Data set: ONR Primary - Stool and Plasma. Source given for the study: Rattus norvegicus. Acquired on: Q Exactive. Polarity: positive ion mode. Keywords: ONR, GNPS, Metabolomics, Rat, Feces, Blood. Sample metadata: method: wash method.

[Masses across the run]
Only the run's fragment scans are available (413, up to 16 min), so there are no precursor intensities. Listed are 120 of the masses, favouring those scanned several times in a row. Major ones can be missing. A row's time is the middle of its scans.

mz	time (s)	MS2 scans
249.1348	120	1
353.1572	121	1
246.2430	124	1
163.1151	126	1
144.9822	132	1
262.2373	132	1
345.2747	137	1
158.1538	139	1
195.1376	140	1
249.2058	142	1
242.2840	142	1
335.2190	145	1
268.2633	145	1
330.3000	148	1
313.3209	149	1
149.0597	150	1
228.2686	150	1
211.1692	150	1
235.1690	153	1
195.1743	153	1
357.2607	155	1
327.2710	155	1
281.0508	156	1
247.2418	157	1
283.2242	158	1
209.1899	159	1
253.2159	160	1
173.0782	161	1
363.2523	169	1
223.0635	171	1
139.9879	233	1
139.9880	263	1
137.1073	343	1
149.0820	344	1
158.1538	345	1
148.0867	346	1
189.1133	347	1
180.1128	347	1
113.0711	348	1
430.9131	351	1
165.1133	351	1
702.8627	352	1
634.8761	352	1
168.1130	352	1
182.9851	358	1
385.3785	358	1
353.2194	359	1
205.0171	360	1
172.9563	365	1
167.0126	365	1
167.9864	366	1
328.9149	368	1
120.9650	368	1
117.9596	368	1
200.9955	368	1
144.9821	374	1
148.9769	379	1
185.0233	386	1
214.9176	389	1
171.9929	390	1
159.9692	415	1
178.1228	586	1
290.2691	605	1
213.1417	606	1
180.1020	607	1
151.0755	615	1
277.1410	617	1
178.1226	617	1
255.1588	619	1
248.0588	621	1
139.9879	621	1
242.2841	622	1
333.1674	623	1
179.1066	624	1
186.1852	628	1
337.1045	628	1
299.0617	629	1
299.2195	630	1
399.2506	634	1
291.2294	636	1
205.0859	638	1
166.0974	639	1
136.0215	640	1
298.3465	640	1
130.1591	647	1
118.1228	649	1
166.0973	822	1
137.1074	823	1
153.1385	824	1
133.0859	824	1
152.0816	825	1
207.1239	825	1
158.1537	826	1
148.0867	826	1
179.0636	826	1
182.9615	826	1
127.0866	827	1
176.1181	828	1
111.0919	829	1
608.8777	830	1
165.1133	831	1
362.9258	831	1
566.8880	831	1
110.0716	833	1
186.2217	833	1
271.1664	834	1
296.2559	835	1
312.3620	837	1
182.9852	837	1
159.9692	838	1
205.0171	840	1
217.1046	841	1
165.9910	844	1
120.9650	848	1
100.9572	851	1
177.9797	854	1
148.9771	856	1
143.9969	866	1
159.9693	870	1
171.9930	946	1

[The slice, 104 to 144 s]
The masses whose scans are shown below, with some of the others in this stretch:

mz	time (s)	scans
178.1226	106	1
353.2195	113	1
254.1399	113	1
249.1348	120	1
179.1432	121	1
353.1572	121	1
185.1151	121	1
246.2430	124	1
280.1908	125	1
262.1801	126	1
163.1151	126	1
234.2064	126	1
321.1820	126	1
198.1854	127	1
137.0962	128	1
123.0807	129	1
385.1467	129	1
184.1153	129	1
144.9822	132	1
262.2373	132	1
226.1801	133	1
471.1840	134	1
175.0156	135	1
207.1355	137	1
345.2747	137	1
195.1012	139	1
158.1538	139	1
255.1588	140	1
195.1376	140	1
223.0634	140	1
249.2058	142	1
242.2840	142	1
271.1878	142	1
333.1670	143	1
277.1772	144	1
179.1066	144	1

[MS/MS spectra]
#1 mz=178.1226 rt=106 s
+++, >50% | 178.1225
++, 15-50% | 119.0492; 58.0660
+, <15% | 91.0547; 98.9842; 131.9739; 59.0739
Composition C11H16NO+; not identified further.
Structure candidates for C11H16NO [M]+, most likely first:
(3-formylphenyl)methyl-trimethylazanium, C[N+](C)(C)Cc1cccc(C=O)c1 (18%)
(2-formylphenyl)methyl-trimethylazanium, C[N+](C)(C)Cc1ccccc1C=O (18%)
trimethyl(phenacyl)azanium, C[N+](C)(C)CC(=O)c1ccccc1 (16%)
(4-formylphenyl)methyl-trimethylazanium, C[N+](C)(C)Cc1ccc(C=O)cc1 (4%)
not listed (44%)
Fragment ions:
178.1225: precursor
119.0492: C8H7O+ (loss of C3H9N)
91.0547: C7H7+ (loss of C4H9NO)
58.0660: C3H8N+

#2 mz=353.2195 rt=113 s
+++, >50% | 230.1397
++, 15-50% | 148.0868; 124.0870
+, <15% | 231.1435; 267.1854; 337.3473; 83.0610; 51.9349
Small ions: 148.0868 C8H10N3+, 124.0870 C6H10N3+, 83.0610 C4H7N2+.

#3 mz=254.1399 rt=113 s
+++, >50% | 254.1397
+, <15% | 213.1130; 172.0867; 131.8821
Tentative composition C14H16N5+.
Fragment ions:
254.1397: precursor
213.1130: C12H13N4+ (loss of C2H3N)
172.0867: C10H10N3+ (loss of C4H6N2)

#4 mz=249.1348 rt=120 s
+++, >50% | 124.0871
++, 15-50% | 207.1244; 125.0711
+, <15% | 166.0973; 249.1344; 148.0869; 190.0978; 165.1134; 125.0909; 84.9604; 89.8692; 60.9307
Tentative composition C12H17N4O2+.
Fragment ions:
249.1344: precursor
207.1244: C10H15N4O+ (loss of C2H2O)
190.0978: C10H12N3O+ (loss of C2H5NO)
166.0973: C8H12N3O+ (loss of C4H5NO)
165.1134: C8H13N4+ (loss of C4H4O2)
148.0869: C8H10N3+
125.0711: C6H9N2O+
124.0871: C6H10N3+

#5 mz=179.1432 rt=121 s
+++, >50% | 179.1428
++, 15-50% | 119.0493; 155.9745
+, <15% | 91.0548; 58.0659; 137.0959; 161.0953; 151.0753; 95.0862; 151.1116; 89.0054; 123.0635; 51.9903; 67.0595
Tentative composition C12H19O+.

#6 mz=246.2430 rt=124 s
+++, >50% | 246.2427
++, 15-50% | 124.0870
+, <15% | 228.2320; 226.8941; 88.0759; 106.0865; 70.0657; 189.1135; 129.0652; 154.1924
Composition C14H32NO2+; not identified further. This scan alone may not settle the call.

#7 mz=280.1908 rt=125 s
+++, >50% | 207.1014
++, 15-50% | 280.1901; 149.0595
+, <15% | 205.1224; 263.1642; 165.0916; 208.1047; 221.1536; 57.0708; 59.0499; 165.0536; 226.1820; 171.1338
Composition C16H26NO3+; not identified further.
Fragment ions:
280.1901: precursor
263.1642: C16H23O3+ (loss of NH3)
221.1536: C14H21O2+ (loss of C2H5NO)
207.1014: C12H15O3+ (loss of C4H11N)
205.1224: C13H17O2+ (loss of C3H9NO)
165.0916: C10H13O2+
149.0595: C9H9O2+
57.0708: C4H9+

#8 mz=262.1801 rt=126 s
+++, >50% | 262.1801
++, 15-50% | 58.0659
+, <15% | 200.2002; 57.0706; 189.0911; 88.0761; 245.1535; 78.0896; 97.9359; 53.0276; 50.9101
Composition C16H24NO2+; not identified further.
Fragment ions:
262.1801: precursor
245.1535: C16H21O2+ (loss of NH3)
189.0911: C12H13O2+ (loss of C4H11N)
88.0761: C4H10NO+
58.0659: C3H8N+
57.0706: C4H9+

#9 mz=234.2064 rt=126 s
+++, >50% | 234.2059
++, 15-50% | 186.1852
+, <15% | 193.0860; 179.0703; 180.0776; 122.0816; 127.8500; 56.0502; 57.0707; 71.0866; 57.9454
C12H28NO3+; most likely C12H27NO3 as [M+H]+. No structure assigned.
Structure candidates, most likely first:
2-hydroxylauric acid, CCCCCCCCCCC(O)C(=O)O as [M+NH4]+ (19%)
3-hydroxylauric acid, CCCCCCCCCC(O)CC(=O)O as [M+NH4]+ (5%)
2-(hydroxymethyl)-2-(octylamino)propane-1,3-diol, CCCCCCCCNC(CO)(CO)CO as [M+H]+ (3%)
not listed (73%)
Fragment ions:
234.2059: precursor
186.1852: C11H24NO+ (loss of CH4O2)
122.0816: C4H12NO3+
71.0866: C5H11+
57.0707: C4H9+
56.0502: C3H6N+

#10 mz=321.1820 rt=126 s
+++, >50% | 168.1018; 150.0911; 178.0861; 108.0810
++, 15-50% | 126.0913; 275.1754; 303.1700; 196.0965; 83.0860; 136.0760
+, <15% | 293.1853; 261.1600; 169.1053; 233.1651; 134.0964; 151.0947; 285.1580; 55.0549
C17H25N2O4+; most likely C17H24N2O4 as [M+H]+. No structure assigned.
Fragment ions:
303.1700: C17H23N2O3+ (loss of H2O)
293.1853: C16H25N2O3+ (loss of CO)
275.1754: C16H23N2O2+ (loss of CH2O2)
261.1600: C15H21N2O2+ (loss of C2H4O2)
233.1651: C14H21N2O+ (loss of C3H4O3)
196.0965: C10H14NO3+
178.0861: C10H12NO2+
168.1018: C9H14NO2+
150.0911: C9H12NO+
136.0760: C8H10NO+
134.0964: C9H12N+
126.0913: C7H12NO+
108.0810: C7H10N+
83.0860: C6H11+
55.0549: C4H7+

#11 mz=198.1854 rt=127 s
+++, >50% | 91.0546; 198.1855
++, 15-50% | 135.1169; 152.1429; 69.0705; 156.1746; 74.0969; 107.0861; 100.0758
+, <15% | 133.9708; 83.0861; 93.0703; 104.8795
Composition C12H24NO+; not identified further.
Fragment ions:
198.1855: precursor
156.1746: C10H22N+ (loss of C2H2O)
152.1429: C10H18N+ (loss of C2H6O)
135.1169: C10H15+
107.0861: C8H11+
100.0758: C5H10NO+ (loss of C7H14)
93.0703: C7H9+
91.0546: C7H7+
83.0861: C6H11+
74.0969: C4H12N+
69.0705: C5H9+

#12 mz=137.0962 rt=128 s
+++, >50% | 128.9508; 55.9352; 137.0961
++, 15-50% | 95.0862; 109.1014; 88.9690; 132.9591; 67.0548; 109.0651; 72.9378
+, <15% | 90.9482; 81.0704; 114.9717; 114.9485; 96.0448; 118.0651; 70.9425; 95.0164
Tentative composition C9H13O+. Some main peaks are unassigned, so the spectrum may be mixed.

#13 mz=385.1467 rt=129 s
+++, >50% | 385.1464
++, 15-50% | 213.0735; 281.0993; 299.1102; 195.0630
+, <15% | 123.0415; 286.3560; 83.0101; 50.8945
[M+Na]+ of C16H26O9; best candidate, uncertain: CC(O)CC(=O)OC(C)CC(=O)OC(C)CC(=O)OC(C)CC(=O)O.
Structure candidates for C16H26O9 [M+Na]+, most likely first:
CC(O)CC(=O)OC(C)CC(=O)OC(C)CC(=O)OC(C)CC(=O)O (62%)
not listed (38%)
Fragment ions:
385.1464: precursor
299.1102: C12H20NaO7+ (loss of C4H6O2)
281.0993: C12H18NaO6+
213.0735: C8H14NaO5+
195.0630: C8H12NaO4+
123.0415: C5H8NaO2+
83.0101: C2H4NaO2+

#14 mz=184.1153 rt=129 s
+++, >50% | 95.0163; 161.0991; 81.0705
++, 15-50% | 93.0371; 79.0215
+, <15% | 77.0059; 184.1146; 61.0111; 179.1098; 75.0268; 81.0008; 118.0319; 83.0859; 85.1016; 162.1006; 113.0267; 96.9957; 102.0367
Small ions: 85.1016 C6H13+, 83.0859 C6H11+, 81.0705 C6H9+.

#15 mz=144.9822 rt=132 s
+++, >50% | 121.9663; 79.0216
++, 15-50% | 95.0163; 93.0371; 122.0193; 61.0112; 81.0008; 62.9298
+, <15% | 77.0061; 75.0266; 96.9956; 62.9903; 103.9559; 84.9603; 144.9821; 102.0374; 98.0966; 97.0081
Reads as inorganic or metal-containing ion. This scan alone may not settle the call.

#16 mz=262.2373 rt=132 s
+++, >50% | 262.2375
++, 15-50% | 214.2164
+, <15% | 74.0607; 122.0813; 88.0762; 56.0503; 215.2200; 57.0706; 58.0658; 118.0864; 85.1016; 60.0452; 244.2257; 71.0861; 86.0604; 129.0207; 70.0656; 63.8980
Composition C14H32NO3+; not identified further.
Fragment ions:
262.2375: precursor
214.2164: C13H28NO+ (loss of CH4O2)
122.0813: C4H12NO3+
118.0864: C5H12NO2+
88.0762: C4H10NO+
85.1016: C6H13+
74.0607: C3H8NO+
58.0658: C3H8N+
57.0706: C4H9+
56.0503: C3H6N+

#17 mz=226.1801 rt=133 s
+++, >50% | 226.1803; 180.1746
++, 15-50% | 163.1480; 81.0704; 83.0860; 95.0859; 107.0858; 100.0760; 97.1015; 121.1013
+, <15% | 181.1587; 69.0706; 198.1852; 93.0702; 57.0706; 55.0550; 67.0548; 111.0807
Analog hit: FA 13:1;O2 | [M+H-H2O]+ | delta -0.9840 | +HN -O. That gives C13H24NO2+. Likely change: O replaced by NH (such as acid to amide). The scaffold is a hypothesis.
Fragment ions:
226.1803: precursor
181.1587: C12H21O+ (loss of CH3NO)
180.1746: C12H22N+ (loss of CH2O2)
163.1480: C12H19+ (loss of CH5NO2)
121.1013: C9H13+
111.0807: C7H11O+
107.0858: C8H11+
100.0760: C5H10NO+
97.1015: C7H13+
95.0859: C7H11+
93.0702: C7H9+
83.0860: C6H11+
81.0704: C6H9+
69.0706: C5H9+
67.0548: C5H7+
57.0706: C4H9+
55.0550: C4H7+

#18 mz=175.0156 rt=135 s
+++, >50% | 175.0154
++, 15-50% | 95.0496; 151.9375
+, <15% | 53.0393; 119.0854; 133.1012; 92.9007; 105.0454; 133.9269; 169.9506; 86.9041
[M+H]+ of C6H7O4P; best candidate, uncertain: Phenylphosphoric acid, O=P(O)(O)Oc1ccccc1. This spectrum alone may not be enough to confirm it.
Structure candidates for C6H7O4P [M+H]+, most likely first:
Phenylphosphoric acid, O=P(O)(O)Oc1ccccc1 (56%)
not listed (44%)
Fragment ions:
175.0154: precursor
95.0496: C6H7O+ (loss of HPO3)
53.0393: C4H5+

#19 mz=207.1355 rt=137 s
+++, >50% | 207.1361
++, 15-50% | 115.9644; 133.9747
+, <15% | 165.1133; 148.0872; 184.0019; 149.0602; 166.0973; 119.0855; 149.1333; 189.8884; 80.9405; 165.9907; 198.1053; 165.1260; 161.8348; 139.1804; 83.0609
Precursor loses C2H2O to 165.1260. Small ions: 166.0973 C8H12N3O+, 148.0872 C8H10N3+.

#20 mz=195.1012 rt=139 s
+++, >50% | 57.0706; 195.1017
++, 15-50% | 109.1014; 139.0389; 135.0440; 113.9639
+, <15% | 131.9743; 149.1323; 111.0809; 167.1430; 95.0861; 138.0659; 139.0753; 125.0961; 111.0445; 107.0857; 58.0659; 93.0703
C11H15O3+; most likely C11H14O3 as [M+H]+. No structure assigned.
Fragment ions:
195.1017: precursor
139.0753: C8H11O2+ (loss of C3H4O)
139.0389: C7H7O3+ (loss of C4H8)
135.0440: C8H7O2+ (loss of C3H8O)
125.0961: C8H13O+ (loss of C3H2O2)
111.0809: C7H11O+ (loss of C4H4O2)
111.0445: C6H7O2+ (loss of C5H8O)
109.1014: C8H13+ (loss of C3H2O3)
107.0857: C8H11+ (loss of C3H4O3)
95.0861: C7H11+
93.0703: C7H9+
57.0706: C4H9+

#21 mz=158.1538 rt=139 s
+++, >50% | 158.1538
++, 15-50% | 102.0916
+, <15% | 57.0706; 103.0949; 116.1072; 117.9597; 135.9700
C9H20NO+; most likely C9H19NO as [M+H]+. No structure assigned.
Fragment ions:
158.1538: precursor
102.0916: C5H12NO+ (loss of C4H8)
57.0706: C4H9+

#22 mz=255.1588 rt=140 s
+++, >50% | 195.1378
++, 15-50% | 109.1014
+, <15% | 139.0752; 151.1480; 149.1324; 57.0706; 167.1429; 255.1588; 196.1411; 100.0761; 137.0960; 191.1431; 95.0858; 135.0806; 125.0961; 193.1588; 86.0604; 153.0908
Composition C14H23O4+; not identified further.
Fragment ions:
255.1588: precursor
195.1378: C12H19O2+ (loss of C2H4O2)
191.1431: C13H19O+ (loss of CH2O2 + H2O)
167.1429: C11H19O+ (loss of C3H4O3)
151.1480: C11H19+
149.1324: C11H17+
139.0752: C8H11O2+
137.0960: C9H13O+
135.0806: C9H11O+
125.0961: C8H13O+
109.1014: C8H13+
95.0858: C7H11+
57.0706: C4H9+

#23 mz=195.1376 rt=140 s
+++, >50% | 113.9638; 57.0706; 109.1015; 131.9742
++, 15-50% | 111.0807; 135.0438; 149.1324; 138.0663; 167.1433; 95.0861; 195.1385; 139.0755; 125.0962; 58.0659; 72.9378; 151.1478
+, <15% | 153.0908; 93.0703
C12H19O2+; most likely C12H18O2 as [M+H]+. No structure assigned.
Fragment ions:
195.1385: precursor
167.1433: C11H19O+ (loss of CO)
153.0908: C9H13O2+ (loss of C3H6)
151.1478: C11H19+ (loss of CO2)
149.1324: C11H17+ (loss of CH2O2)
139.0755: C8H11O2+ (loss of C4H8)
125.0962: C8H13O+ (loss of C4H6O)
111.0807: C7H11O+ (loss of C5H8O)
109.1015: C8H13+ (loss of C4H6O2)
95.0861: C7H11+
93.0703: C7H9+
57.0706: C4H9+

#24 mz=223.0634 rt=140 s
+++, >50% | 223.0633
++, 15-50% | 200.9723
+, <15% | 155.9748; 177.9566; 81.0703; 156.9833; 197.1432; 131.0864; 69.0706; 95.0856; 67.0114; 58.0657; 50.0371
Reads as inorganic or metal-containing ion. This scan alone may not settle the call.

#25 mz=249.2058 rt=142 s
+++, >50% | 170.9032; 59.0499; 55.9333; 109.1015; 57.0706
C13H29O4+; most likely C13H28O4 as [M+H]+. No structure assigned. This scan alone may not settle the call.
Structure candidates for C13H28O4 [M+H]+, most likely first:
2-[2-(2-butoxypropoxy)propoxy]propan-1-ol, CCCCOC(C)COC(C)COC(C)CO (5%)
3-[3-(3-butoxypropoxy)propoxy]propan-1-ol, CCCCOCCCOCCCOCCCO (5%)
not listed (90%)
Fragment ions:
109.1015: C8H13+
59.0499: C3H7O+
57.0706: C4H9+

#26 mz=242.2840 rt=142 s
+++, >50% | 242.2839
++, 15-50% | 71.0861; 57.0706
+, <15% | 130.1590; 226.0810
Composition C16H36N+; not identified further.
Fragment ions:
242.2839: precursor
130.1590: C8H20N+
71.0861: C5H11+
57.0706: C4H9+

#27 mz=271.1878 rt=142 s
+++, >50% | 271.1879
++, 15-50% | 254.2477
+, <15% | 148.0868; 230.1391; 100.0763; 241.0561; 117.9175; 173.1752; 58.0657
Elutes with scan 25, and together they fit one molecule, C13H28O4, as [M+H]+ there and [M+Na]+ here. The ion is then C13H28NaO4+.

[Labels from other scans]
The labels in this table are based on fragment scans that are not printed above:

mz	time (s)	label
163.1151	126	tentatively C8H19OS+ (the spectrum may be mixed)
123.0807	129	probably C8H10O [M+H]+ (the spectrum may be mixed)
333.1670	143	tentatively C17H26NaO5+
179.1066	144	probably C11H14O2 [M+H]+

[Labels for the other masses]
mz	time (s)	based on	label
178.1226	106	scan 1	C11H16NO+
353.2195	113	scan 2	unlabelled
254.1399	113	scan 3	tentatively C14H16N5+
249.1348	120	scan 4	tentatively C12H17N4O2+
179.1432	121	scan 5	tentatively C12H19O+
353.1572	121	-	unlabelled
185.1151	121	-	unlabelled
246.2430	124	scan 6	probably C14H32NO2+
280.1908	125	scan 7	C16H26NO3+
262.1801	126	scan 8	C16H24NO2+
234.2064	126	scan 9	probably C12H27NO3 [M+H]+
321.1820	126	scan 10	probably C17H24N2O4 [M+H]+
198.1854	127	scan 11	C12H24NO+
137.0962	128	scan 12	tentatively C9H13O+ (the spectrum may be mixed)
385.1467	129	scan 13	tentatively CC(O)CC(=O)OC(C)CC(=O)OC(C)CC(=O)OC(C)CC(=O)O, C16H26O9 [M+Na]+
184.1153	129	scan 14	unlabelled
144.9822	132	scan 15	probably an inorganic or metal-containing ion
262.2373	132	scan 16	C14H32NO3+
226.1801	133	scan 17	C13H24NO2+
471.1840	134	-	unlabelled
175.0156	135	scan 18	tentatively Phenylphosphoric acid, C6H7O4P [M+H]+
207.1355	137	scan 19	unlabelled
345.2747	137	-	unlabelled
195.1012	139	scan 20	probably C11H14O3 [M+H]+
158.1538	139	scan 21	probably C9H19NO [M+H]+
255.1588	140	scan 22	C14H23O4+
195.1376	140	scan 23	probably C12H18O2 [M+H]+
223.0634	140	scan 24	probably an inorganic or metal-containing ion
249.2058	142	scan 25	probably C13H28O4 [M+H]+
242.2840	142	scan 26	C16H36N+
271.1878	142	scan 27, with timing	probably [M+Na]+ of the molecule that gives 249.2058 (C13H28O4)
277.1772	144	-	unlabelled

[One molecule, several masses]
- At 142 s, 2 masses probably come from one molecule, C13H28O4: 249.2058 [M+H]+ and 271.1878 [M+Na]+.